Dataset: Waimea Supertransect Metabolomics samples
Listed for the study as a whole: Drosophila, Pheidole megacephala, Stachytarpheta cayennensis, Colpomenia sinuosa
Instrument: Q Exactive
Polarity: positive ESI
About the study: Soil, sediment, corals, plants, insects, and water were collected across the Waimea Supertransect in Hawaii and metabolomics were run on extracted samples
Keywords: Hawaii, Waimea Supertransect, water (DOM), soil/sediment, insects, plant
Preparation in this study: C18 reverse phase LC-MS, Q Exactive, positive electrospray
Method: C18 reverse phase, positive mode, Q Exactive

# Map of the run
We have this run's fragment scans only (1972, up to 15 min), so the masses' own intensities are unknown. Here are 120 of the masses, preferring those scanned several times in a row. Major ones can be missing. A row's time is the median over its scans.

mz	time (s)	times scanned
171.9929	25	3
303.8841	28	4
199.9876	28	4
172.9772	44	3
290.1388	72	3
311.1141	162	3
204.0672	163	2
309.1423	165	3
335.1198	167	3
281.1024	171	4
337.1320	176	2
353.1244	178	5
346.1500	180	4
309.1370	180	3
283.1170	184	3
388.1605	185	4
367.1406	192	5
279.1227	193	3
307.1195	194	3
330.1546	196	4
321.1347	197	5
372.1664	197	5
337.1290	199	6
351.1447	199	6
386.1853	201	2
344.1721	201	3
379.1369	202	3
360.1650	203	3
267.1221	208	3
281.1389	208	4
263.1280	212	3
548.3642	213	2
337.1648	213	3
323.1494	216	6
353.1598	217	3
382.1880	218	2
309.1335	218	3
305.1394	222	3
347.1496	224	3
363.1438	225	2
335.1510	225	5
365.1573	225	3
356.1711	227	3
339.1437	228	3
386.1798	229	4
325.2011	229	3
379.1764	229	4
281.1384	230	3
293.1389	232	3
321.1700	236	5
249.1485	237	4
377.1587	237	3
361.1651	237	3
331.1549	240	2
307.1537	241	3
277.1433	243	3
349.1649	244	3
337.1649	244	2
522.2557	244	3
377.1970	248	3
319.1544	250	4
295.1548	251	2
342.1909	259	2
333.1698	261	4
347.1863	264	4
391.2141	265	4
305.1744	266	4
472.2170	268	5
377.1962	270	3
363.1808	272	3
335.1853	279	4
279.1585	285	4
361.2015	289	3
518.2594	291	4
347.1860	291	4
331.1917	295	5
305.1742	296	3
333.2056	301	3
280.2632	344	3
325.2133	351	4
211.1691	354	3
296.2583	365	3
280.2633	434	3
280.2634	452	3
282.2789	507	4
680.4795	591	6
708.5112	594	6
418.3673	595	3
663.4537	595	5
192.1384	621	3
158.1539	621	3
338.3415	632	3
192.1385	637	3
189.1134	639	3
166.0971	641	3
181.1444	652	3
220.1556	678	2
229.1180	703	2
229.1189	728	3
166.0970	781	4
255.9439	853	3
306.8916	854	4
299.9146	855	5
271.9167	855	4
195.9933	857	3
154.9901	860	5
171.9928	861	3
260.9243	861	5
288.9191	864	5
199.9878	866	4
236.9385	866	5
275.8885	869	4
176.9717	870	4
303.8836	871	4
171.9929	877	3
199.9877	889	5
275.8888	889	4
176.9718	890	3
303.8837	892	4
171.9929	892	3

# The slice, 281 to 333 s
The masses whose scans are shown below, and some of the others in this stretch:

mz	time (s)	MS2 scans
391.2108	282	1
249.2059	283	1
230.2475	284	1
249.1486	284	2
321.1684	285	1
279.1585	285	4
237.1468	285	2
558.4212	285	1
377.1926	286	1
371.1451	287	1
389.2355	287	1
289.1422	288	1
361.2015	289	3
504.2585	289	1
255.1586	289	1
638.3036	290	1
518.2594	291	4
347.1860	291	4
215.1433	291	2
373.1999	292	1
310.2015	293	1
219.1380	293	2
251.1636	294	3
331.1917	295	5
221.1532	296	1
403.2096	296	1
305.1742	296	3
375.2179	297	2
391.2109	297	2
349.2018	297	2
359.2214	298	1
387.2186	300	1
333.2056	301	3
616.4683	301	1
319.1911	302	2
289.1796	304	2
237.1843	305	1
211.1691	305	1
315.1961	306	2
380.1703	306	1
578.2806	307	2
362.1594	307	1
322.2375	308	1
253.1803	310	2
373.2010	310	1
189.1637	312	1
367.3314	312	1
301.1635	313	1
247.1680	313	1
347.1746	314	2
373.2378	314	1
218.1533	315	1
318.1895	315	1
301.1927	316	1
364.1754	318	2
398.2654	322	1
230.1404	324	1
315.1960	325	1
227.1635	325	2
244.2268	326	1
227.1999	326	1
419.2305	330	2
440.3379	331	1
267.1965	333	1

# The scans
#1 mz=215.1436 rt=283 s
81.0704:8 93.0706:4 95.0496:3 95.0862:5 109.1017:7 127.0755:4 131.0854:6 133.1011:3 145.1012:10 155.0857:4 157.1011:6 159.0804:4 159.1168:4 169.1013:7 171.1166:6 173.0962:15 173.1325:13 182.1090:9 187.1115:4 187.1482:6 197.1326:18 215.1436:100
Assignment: Ion formula C15H19O+; adduct and structure open. Estimated probability 1.00. Class: Prenol lipids.
Annotated peaks:
  215.1436 precursor
  197.1326 C15H17+ loss of H2O
  187.1482 C14H19+ loss of CO
  187.1115 C13H15O+ loss of C2H4
  182.1090 C14H14+•
  173.1325 C13H17+ loss of C2H2O
  173.0962 C12H13O+ loss of C3H6
  171.1166 C13H15+ loss of C2H4O
  169.1013 C13H13+ loss of C2H6O
  159.1168 C12H15+ loss of C3H4O
  159.0804 C11H11O+ loss of C4H8
  157.1011 C12H13+ loss of C3H6O
  155.0857 C12H11+ loss of C3H8O
  145.1012 C11H13+ loss of C4H6O
  133.1011 C10H13+ loss of C5H6O
  131.0854 C10H11+ loss of C5H8O
  109.1017 C8H13+
  95.0862 C7H11+
  95.0496 C6H7O+
  93.0706 C7H9+
  81.0704 C6H9+

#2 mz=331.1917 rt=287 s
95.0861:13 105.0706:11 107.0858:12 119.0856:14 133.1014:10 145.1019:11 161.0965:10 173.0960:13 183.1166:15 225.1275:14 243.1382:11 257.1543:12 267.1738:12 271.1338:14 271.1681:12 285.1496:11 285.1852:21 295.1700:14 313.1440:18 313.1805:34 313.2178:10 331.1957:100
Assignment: Losses from the precursor: C2H6O to 285.1496. Low-mass fragments fit 145.1019 C11H13+, 133.1014 C10H13+, 119.0856 C9H11+, 107.0858 C8H11+, 105.0706 C8H9+, 95.0861 C7H11+.

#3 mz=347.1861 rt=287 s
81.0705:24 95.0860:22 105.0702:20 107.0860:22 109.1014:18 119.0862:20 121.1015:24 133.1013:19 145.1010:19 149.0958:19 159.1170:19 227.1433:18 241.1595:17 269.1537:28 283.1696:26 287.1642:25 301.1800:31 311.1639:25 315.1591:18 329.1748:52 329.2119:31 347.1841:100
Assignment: Low-mass fragments fit 159.1170 C12H15+, 145.1010 C11H13+, 133.1013 C10H13+, 121.1015 C9H13+, 119.0862 C9H11+, 109.1014 C8H13+, 107.0860 C8H11+, 105.0702 C8H9+, 95.0860 C7H11+, 81.0705 C6H9+.

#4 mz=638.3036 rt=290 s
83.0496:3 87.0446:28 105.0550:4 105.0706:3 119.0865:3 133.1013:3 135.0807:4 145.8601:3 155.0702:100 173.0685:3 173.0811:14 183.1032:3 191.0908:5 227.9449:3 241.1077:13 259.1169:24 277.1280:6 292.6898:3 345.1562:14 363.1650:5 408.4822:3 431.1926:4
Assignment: Likely CC(O)CC(=O)OC(C)CC(=O)OC(C)CC(=O)OC(C)CC(=O)OC(C)CC(=O)OC(C)CC(=O)OC(C)CC(=O)O (C28H44O15, [M+NH4]+). Estimated probability 0.74.
Structure candidates for C28H44O15 [M+NH4]+, most likely first:
  CC(O)CC(=O)OC(C)CC(=O)OC(C)CC(=O)OC(C)CC(=O)OC(C)CC(=O)OC(C)CC(=O)OC(C)CC(=O)O, p=74%
  something else, p=26%
Annotated peaks:
  363.1650 C16H27O9+
  345.1562 C16H25O8+
  277.1280 C12H21O7+
  241.1077 C12H17O5+
  173.0811 C8H13O4+
  155.0702 C8H11O3+
  87.0446 C4H7O2+

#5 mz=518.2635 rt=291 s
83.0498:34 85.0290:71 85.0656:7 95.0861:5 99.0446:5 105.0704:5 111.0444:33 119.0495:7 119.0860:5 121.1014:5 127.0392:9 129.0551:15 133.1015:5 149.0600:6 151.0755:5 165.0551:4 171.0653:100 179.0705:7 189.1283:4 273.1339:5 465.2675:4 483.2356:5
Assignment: Low-mass fragments fit 129.0551 C6H9O3+, 119.0860 C9H11+, 95.0861 C7H11+, 85.0656 C5H9O+, 85.0290 C4H5O2+, 83.0498 C5H7O+.

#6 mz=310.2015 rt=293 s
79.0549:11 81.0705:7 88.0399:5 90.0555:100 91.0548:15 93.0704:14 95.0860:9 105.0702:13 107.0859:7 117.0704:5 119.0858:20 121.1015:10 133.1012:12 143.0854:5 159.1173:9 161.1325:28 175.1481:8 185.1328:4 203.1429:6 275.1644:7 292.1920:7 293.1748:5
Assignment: Likely formula C17H27NO4 ([M+H]+, ion C17H28NO4+). Estimated probability 0.84. Class: Carboxylic acids and derivatives.
Annotated peaks:
  293.1748 C17H25O4+ loss of NH3
  292.1920 C17H26NO3+ loss of H2O
  275.1644 C17H23O3+ loss of H2O + NH3
  203.1429 C14H19O+
  185.1328 C14H17+
  175.1481 C13H19+
  161.1325 C12H17+
  159.1173 C12H15+
  143.0854 C11H11+
  133.1012 C10H13+
  121.1015 C9H13+
  119.0858 C9H11+
  117.0704 C9H9+
  107.0859 C8H11+
  105.0702 C8H9+
  95.0860 C7H11+
  93.0704 C7H9+
  91.0548 C7H7+
  90.0555 C3H8NO2+
  88.0399 C3H6NO2+
  81.0705 C6H9+
  79.0549 C6H7+

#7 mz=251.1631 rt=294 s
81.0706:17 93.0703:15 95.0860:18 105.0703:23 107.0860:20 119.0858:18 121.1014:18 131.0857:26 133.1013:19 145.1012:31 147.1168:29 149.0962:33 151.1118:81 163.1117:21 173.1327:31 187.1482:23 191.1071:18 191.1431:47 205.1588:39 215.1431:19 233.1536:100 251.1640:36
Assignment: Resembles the [M+H]+ spectrum of parthenolide (C=C1C(=O)OC2C1CCC(C)=CCCC1(C)OC21, m/z 249.1485); the precursor differs by +H2. Likely C15H22O3, observed as [M+H]+. Reads as two more hydrogens (a reduced form). The scaffold is a hypothesis.
Annotated peaks:
  251.1640 precursor
  233.1536 C15H21O2+ loss of H2O
  215.1431 C15H19O+ loss of 2 H2O
  205.1588 C14H21O+ loss of CH2O2
  191.1431 C13H19O+ loss of C2H4O2
  191.1071 C12H15O2+ loss of C3H8O
  187.1482 C14H19+ loss of CH2O2 + H2O
  173.1327 C13H17+ loss of C2H6O3
  163.1117 C11H15O+ loss of C4H8O2
  149.0962 C10H13O+
  147.1168 C11H15+
  145.1012 C11H13+
  133.1013 C10H13+
  131.0857 C10H11+
  121.1014 C9H13+
  119.0858 C9H11+
  107.0860 C8H11+
  105.0703 C8H9+
  95.0860 C7H11+
  93.0703 C7H9+
  81.0706 C6H9+

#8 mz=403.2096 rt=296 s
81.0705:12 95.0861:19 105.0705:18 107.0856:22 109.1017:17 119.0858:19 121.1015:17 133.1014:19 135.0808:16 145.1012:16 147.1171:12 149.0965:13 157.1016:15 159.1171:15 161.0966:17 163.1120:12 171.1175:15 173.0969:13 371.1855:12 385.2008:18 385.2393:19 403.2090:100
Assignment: Likely formula C21H32O6 ([M+Na]+, ion C21H32NaO6+). Estimated probability 0.93.
Annotated peaks:
  403.2090 precursor
  385.2008 C21H30NaO5+ loss of H2O
  371.1855 C20H28NaO5+ loss of CH4O
  173.0969 C12H13O+
  171.1175 C13H15+
  163.1120 C11H15O+
  161.0966 C11H13O+
  159.1171 C12H15+
  157.1016 C12H13+
  149.0965 C10H13O+
  147.1171 C11H15+
  145.1012 C11H13+
  135.0808 C9H11O+
  133.1014 C10H13+
  121.1015 C9H13+
  119.0858 C9H11+
  109.1017 C8H13+
  107.0856 C8H11+
  105.0705 C8H9+
  95.0861 C7H11+
  81.0705 C6H9+

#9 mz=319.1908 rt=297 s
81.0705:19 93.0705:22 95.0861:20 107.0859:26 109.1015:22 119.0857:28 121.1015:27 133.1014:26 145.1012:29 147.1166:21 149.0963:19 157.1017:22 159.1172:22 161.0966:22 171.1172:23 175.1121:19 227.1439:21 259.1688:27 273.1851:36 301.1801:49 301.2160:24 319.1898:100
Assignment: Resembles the [M+H]+ spectrum of 3,8,12,16-tetramethyl-7,18-dioxatricyclo[13.3.0.06,8]octadeca-2,11,15-trien-17-one (CC1=CCCC2(C)OC2CCC(C)=CC2OC(=O)C(C)=C2CC1, m/z 317.2111); the precursor differs by +O -CH2. So [M+H]+ of C19H26O4. Treat the relationship as a lead only.
Annotated peaks:
  319.1898 precursor
  301.1801 C19H25O3+ loss of H2O
  273.1851 C18H25O2+ loss of CH2O2
  259.1688 C17H23O2+ loss of C2H4O2
  175.1121 C12H15O+
  171.1172 C13H15+
  161.0966 C11H13O+
  159.1172 C12H15+
  157.1017 C12H13+
  149.0963 C10H13O+
  147.1166 C11H15+
  145.1012 C11H13+
  133.1014 C10H13+
  121.1015 C9H13+
  119.0857 C9H11+
  109.1015 C8H13+
  107.0859 C8H11+
  95.0861 C7H11+
  93.0705 C7H9+
  81.0705 C6H9+

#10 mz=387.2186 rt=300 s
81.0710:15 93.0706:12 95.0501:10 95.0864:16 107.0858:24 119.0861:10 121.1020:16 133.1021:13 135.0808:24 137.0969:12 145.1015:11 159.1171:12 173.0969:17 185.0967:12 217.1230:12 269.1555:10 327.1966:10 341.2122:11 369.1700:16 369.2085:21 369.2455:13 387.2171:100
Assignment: Ion formula C23H31O5+; adduct and structure open. Estimated probability 1.00.
Annotated peaks:
  387.2171 precursor
  369.2085 C23H29O4+ loss of H2O
  341.2122 C22H29O3+ loss of CH2O2
  327.1966 C21H27O3+ loss of C2H4O2
  269.1555 C18H21O2+
  217.1230 C14H17O2+
  185.0967 C13H13O+
  173.0969 C12H13O+
  159.1171 C12H15+
  145.1015 C11H13+
  137.0969 C9H13O+
  135.0808 C9H11O+
  133.1021 C10H13+
  121.1020 C9H13+
  119.0861 C9H11+
  107.0858 C8H11+
  95.0864 C7H11+
  95.0501 C6H7O+
  93.0706 C7H9+
  81.0710 C6H9+

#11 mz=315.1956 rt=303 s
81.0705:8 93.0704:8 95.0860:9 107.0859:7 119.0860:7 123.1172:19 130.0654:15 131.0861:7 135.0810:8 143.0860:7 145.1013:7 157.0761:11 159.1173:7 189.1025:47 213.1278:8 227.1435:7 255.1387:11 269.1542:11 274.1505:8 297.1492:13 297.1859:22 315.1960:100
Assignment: Ion formula C20H27O3+; adduct and structure open. Estimated probability 1.00.
Annotated peaks:
  315.1960 precursor
  297.1859 C20H25O2+ loss of H2O
  269.1542 C18H21O2+ loss of C2H6O
  255.1387 C17H19O2+ loss of C3H8O
  227.1435 C16H19O+ loss of C4H8O2
  213.1278 C15H17O+
  159.1173 C12H15+
  145.1013 C11H13+
  143.0860 C11H11+
  135.0810 C9H11O+
  131.0861 C10H11+
  123.1172 C9H15+
  119.0860 C9H11+
  107.0859 C8H11+
  95.0860 C7H11+
  93.0704 C7H9+
  81.0705 C6H9+

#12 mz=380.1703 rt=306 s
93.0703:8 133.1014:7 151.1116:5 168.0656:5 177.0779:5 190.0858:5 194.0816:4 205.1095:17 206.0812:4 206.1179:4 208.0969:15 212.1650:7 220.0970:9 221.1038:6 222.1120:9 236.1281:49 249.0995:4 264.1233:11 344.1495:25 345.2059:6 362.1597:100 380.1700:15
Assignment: Formula only (level 4): C19H25NO7, [M+H]+.
Annotated peaks:
  380.1700 precursor
  362.1597 C19H24NO6+ loss of H2O
  344.1495 C19H22NO5+ loss of 2 H2O
  264.1233 C14H18NO4+
  236.1281 C13H18NO3+
  222.1120 C12H16NO3+
  221.1038 C9H17O6+
  220.0970 C12H14NO3+
  212.1650 C12H22NO2+
  208.0969 C11H14NO3+
  206.1179 C12H16NO2+
  206.0812 C11H12NO3+
  205.1095 C12H15NO2+•
  194.0816 C10H12NO3+
  190.0858 C11H12NO2+
  168.0656 C8H10NO3+
  151.1116 C10H15O+
  133.1014 C10H13+
  93.0703 C7H9+

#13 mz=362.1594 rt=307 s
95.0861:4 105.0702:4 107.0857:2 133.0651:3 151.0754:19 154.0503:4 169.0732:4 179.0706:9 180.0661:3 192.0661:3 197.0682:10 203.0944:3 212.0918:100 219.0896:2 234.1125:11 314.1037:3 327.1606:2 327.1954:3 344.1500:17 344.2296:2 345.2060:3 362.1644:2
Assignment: Ion formula probably C19H24NO6+. Estimated probability 0.84.
Annotated peaks:
  362.1644 precursor
  344.1500 C19H22NO5+ loss of H2O
  234.1125 C13H16NO3+
  212.0918 C10H14NO4+
  197.0682 C9H11NO4+•
  179.0706 C10H11O3+
  151.0754 C9H11O2+
  105.0702 C8H9+

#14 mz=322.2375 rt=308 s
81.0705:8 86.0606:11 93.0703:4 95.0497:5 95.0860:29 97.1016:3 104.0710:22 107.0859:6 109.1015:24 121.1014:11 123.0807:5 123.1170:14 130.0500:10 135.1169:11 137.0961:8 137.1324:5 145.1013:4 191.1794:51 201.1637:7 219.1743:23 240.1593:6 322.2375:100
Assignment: Ion formula C19H32NO3+; adduct and structure open. Estimated probability 1.00.
Annotated peaks:
  322.2375 precursor
  240.1593 C13H22NO3+ loss of C6H10
  219.1743 C15H23O+
  201.1637 C15H21+
  191.1794 C14H23+
  145.1013 C11H13+
  137.1324 C10H17+
  137.0961 C9H13O+
  135.1169 C10H15+
  130.0500 C5H8NO3+
  123.1170 C9H15+
  123.0807 C8H11O+
  121.1014 C9H13+
  109.1015 C8H13+
  107.0859 C8H11+
  104.0710 C4H10NO2+
  97.1016 C7H13+
  95.0860 C7H11+
  95.0497 C6H7O+
  93.0703 C7H9+
  86.0606 C4H8NO+
  81.0705 C6H9+

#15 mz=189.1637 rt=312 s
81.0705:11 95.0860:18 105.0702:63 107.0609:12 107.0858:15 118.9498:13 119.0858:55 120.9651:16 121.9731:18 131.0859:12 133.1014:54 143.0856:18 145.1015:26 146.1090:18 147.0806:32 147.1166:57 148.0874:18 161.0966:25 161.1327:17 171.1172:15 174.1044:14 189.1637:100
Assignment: Ion formula C14H21+; adduct and structure open. Estimated probability 1.00.
Annotated peaks:
  189.1637 precursor
  161.1327 C12H17+ loss of C2H4
  147.1166 C11H15+ loss of C3H6
  146.1090 C11H14+•
  145.1015 C11H13+ loss of C3H8
  133.1014 C10H13+ loss of C4H8
  131.0859 C10H11+ loss of C4H10
  119.0858 C9H11+ loss of C5H10
  107.0858 C8H11+ loss of C6H10
  105.0702 C8H9+ loss of C6H12
  95.0860 C7H11+ loss of C7H10
  81.0705 C6H9+

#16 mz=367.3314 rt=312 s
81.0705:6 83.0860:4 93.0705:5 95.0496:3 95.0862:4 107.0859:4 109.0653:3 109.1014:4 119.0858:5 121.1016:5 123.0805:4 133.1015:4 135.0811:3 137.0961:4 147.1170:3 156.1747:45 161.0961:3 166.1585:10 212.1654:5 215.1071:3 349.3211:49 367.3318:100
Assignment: Ion formula C22H43N2O2+; adduct and structure open. Estimated probability 0.99.
Annotated peaks:
  367.3318 precursor
  349.3211 C22H41N2O+ loss of H2O
  212.1654 C12H22NO2+
  161.0961 C11H13O+
  156.1747 C10H22N+
  147.1170 C11H15+
  137.0961 C9H13O+
  135.0811 C9H11O+
  133.1015 C10H13+
  123.0805 C8H11O+
  121.1016 C9H13+
  119.0858 C9H11+
  109.1014 C8H13+
  109.0653 C7H9O+
  107.0859 C8H11+
  95.0862 C7H11+
  95.0496 C6H7O+
  93.0705 C7H9+
  83.0860 C6H11+
  81.0705 C6H9+

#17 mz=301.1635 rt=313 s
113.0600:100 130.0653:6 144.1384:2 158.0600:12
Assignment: Ion formula probably C15H25O6+. Another ion of the same compound would help confirm this. Estimated probability 0.82.
Annotated peaks:
  113.0600 C6H9O2+

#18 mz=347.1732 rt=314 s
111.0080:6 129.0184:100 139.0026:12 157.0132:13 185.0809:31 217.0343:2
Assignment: Low-mass fragments fit 111.0080 C5H3O3+. Ranked ion formulas (unconfirmed): C20H24N2NaO2+ 0.08.

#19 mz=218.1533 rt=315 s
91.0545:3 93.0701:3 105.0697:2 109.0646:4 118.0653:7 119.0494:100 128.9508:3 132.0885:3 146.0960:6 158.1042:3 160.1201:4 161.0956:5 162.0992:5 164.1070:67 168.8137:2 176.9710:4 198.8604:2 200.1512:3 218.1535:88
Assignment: Likely formula C14H19NO ([M+H]+, ion C14H20NO+). Estimated probability 0.97.
Annotated peaks:
  218.1535 precursor
  164.1070 C10H14NO+ loss of C4H6
  146.0960 C10H12N+ loss of C4H8O
  119.0494 C8H7O+ loss of C6H13N
  118.0653 C8H8N+

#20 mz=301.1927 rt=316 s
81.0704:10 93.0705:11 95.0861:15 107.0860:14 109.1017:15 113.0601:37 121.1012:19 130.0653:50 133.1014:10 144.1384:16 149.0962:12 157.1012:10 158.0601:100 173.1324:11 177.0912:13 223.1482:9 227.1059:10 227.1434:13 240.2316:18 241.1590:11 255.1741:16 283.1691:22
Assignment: Low-mass fragments fit 173.1324 C13H17+, 157.1012 C12H13+, 133.1014 C10H13+, 130.0653 C9H8N+, 121.1012 C9H13+, 113.0601 C6H9O2+, 109.1017 C8H13+, 107.0860 C8H11+, 95.0861 C7H11+, 93.0705 C7H9+, 81.0704 C6H9+. Commonly read as 130.0653 (indole methylene), though other structures fit.

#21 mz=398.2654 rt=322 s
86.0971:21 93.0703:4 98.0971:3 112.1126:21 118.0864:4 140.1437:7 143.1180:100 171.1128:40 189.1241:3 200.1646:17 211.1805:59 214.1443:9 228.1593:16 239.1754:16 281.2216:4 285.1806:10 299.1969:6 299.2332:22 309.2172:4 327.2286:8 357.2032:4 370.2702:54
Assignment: Likely formula C20H35N3O5 ([M+H]+, ion C20H36N3O5+). Estimated probability 0.99.
Annotated peaks:
  370.2702 C19H36N3O4+ loss of CO
  327.2286 C17H31N2O4+ loss of C3H5NO
  309.2172 C17H29N2O3+ loss of C3H7NO2
  299.2332 C16H31N2O3+ loss of C4H5NO2
  299.1969 C15H27N2O4+ loss of C5H9NO
  285.1806 C14H25N2O4+
  239.1754 C13H23N2O2+
  228.1593 C12H22NO3+
  214.1443 C11H20NO3+
  211.1805 C12H23N2O+
  200.1646 C11H22NO2+
  171.1128 C8H15N2O2+
  143.1180 C7H15N2O+
  140.1437 C9H18N+
  112.1126 C7H14N+
  86.0971 C5H12N+

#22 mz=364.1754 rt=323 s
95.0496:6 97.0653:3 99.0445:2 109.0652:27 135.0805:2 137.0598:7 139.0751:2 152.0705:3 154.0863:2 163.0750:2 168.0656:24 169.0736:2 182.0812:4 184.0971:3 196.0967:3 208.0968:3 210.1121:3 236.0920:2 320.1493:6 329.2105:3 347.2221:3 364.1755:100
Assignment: Likely formula C19H25NO6 ([M+H]+, ion C19H26NO6+). Estimated probability 0.81.
Annotated peaks:
  364.1755 precursor
  320.1493 C17H22NO5+ loss of C2H4O
  236.0920 C12H14NO4+
  210.1121 C11H16NO3+
  208.0968 C11H14NO3+
  196.0967 C10H14NO3+
  184.0971 C9H14NO3+
  182.0812 C9H12NO3+
  168.0656 C8H10NO3+
  163.0750 C10H11O2+
  154.0863 C8H12NO2+
  152.0705 C8H10NO2+
  139.0751 C8H11O2+
  137.0598 C8H9O2+
  135.0805 C9H11O+
  109.0652 C7H9O+
  99.0445 C5H7O2+
  97.0653 C6H9O+
  95.0496 C6H7O+

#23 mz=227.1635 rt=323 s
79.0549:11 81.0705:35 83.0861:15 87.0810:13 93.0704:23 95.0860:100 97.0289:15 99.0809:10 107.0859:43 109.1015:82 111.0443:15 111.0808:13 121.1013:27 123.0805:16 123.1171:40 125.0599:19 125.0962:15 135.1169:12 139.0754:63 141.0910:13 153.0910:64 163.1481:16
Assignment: Likely formula C13H22O3 ([M+H]+, ion C13H23O3+). Estimated probability 0.93.
Annotated peaks:
  163.1481 C12H19+ loss of CH2O2 + H2O
  153.0910 C9H13O2+ loss of C4H10O
  141.0910 C8H13O2+ loss of C5H10O
  139.0754 C8H11O2+ loss of C5H12O
  135.1169 C10H15+ loss of C3H8O3
  125.0962 C8H13O+
  125.0599 C7H9O2+
  123.1171 C9H15+
  123.0805 C8H11O+
  121.1013 C9H13+
  111.0808 C7H11O+
  111.0443 C6H7O2+
  109.1015 C8H13+
  107.0859 C8H11+
  99.0809 C6H11O+
  97.0289 C5H5O2+
  95.0860 C7H11+
  93.0704 C7H9+
  87.0810 C5H11O+
  83.0861 C6H11+
  81.0705 C6H9+
  79.0549 C6H7+

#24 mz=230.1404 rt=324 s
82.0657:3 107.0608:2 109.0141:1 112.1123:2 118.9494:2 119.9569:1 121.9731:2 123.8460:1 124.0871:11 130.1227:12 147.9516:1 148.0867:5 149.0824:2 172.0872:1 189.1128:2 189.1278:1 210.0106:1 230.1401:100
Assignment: Ion formula C12H16N5+; adduct and structure open. This scan alone may not settle the call. Estimated probability 0.95.
Annotated peaks:
  230.1401 precursor
  172.0872 C10H10N3+ loss of C2H6N2
  149.0824 C7H9N4+ loss of C5H7N
  148.0867 C8H10N3+ loss of C4H6N2
  124.0871 C6H10N3+
  107.0608 C6H7N2+
  82.0657 C5H8N+

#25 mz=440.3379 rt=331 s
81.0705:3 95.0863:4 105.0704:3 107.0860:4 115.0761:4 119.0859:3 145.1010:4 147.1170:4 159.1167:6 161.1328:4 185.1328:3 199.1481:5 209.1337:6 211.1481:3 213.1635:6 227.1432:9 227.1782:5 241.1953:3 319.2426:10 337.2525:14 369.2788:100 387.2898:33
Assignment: C25H42O5, [M+NH4]+: Cholic Acid, Methyl Ester or an isomer (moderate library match). COC(=O)CCC(C)C1CCC2C3C(O)CC4CC(O)CCC4(C)C3CC(O)C12C.
Annotated peaks:
  387.2898 C25H39O3+ loss of 2 H2O + NH3
  369.2788 C25H37O2+
  337.2525 C24H33O+
  241.1953 C18H25+
  213.1635 C16H21+
  209.1337 C16H17+
  199.1481 C15H19+
  159.1167 C12H15+
  115.0761 C6H11O2+

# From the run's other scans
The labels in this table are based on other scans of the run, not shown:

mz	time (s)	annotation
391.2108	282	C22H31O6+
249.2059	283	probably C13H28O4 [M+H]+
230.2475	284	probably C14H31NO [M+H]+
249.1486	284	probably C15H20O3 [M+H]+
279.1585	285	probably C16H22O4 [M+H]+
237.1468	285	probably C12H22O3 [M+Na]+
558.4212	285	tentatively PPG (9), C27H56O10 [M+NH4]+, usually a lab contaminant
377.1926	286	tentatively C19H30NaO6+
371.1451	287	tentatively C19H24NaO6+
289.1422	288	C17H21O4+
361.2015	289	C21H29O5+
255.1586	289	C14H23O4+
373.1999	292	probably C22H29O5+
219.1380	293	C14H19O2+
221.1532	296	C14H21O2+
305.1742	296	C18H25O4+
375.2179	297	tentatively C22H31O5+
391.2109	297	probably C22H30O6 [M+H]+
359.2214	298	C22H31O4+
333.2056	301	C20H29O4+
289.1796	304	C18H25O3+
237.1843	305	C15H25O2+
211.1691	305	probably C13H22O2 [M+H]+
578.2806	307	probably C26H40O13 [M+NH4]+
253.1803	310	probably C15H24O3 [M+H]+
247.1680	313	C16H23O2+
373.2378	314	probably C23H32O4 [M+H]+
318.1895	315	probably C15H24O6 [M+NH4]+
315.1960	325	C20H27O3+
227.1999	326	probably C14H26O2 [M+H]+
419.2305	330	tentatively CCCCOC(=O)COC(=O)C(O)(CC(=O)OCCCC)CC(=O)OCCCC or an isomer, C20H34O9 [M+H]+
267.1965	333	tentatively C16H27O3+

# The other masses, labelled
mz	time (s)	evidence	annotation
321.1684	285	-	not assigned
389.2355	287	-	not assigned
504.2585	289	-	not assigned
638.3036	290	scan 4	likely CC(O)CC(=O)OC(C)CC(=O)OC(C)CC(=O)OC(C)CC(=O)OC(C)CC(=O)OC(C)CC(=O)OC(C)CC(=O)O, C28H44O15 [M+NH4]+, usually a lab contaminant
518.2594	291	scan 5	not assigned
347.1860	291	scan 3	not assigned
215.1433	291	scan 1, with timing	probably [M+H-2H2O]+ of the molecule that gives 251.1636 (C15H22O3)
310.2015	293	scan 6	probably C17H27NO4 [M+H]+
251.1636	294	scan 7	probably C15H22O3 [M+H]+
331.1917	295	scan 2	not assigned
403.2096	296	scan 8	probably C21H32O6 [M+Na]+
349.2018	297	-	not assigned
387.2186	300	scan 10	C23H31O5+
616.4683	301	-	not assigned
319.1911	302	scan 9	probably C19H26O4 [M+H]+
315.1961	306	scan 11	C20H27O3+
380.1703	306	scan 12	probably C19H25NO7 [M+H]+
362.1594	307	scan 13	tentatively C19H24NO6+
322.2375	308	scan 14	C19H32NO3+
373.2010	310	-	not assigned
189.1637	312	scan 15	C14H21+
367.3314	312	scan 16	C22H43N2O2+
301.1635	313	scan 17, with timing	probably [M+H]+ of the molecule that gives 318.1895 (C15H24O6)
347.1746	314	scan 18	not assigned
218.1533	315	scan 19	probably C14H19NO [M+H]+
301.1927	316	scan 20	not assigned
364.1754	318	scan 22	probably C19H25NO6 [M+H]+
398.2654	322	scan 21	probably C20H35N3O5 [M+H]+
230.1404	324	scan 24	probably C12H16N5+
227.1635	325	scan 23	probably C13H22O3 [M+H]+
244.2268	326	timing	probably [M+NH4]+ of the molecule that gives 227.1999 (C14H26O2)
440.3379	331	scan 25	tentatively Cholic Acid, Methyl Ester or an isomer, C25H42O5 [M+NH4]+

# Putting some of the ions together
- At 294 s, 2 masses probably come from one molecule, C15H22O3: 251.1636 [M+H]+ and 215.1433 [M+H-2H2O]+.
- At 315 s, 2 masses probably come from one molecule, C15H24O6: 318.1895 [M+NH4]+ and 301.1635 [M+H]+.
- At 326 s, 2 masses probably come from one molecule, C14H26O2: 227.1999 [M+H]+ and 244.2268 [M+NH4]+.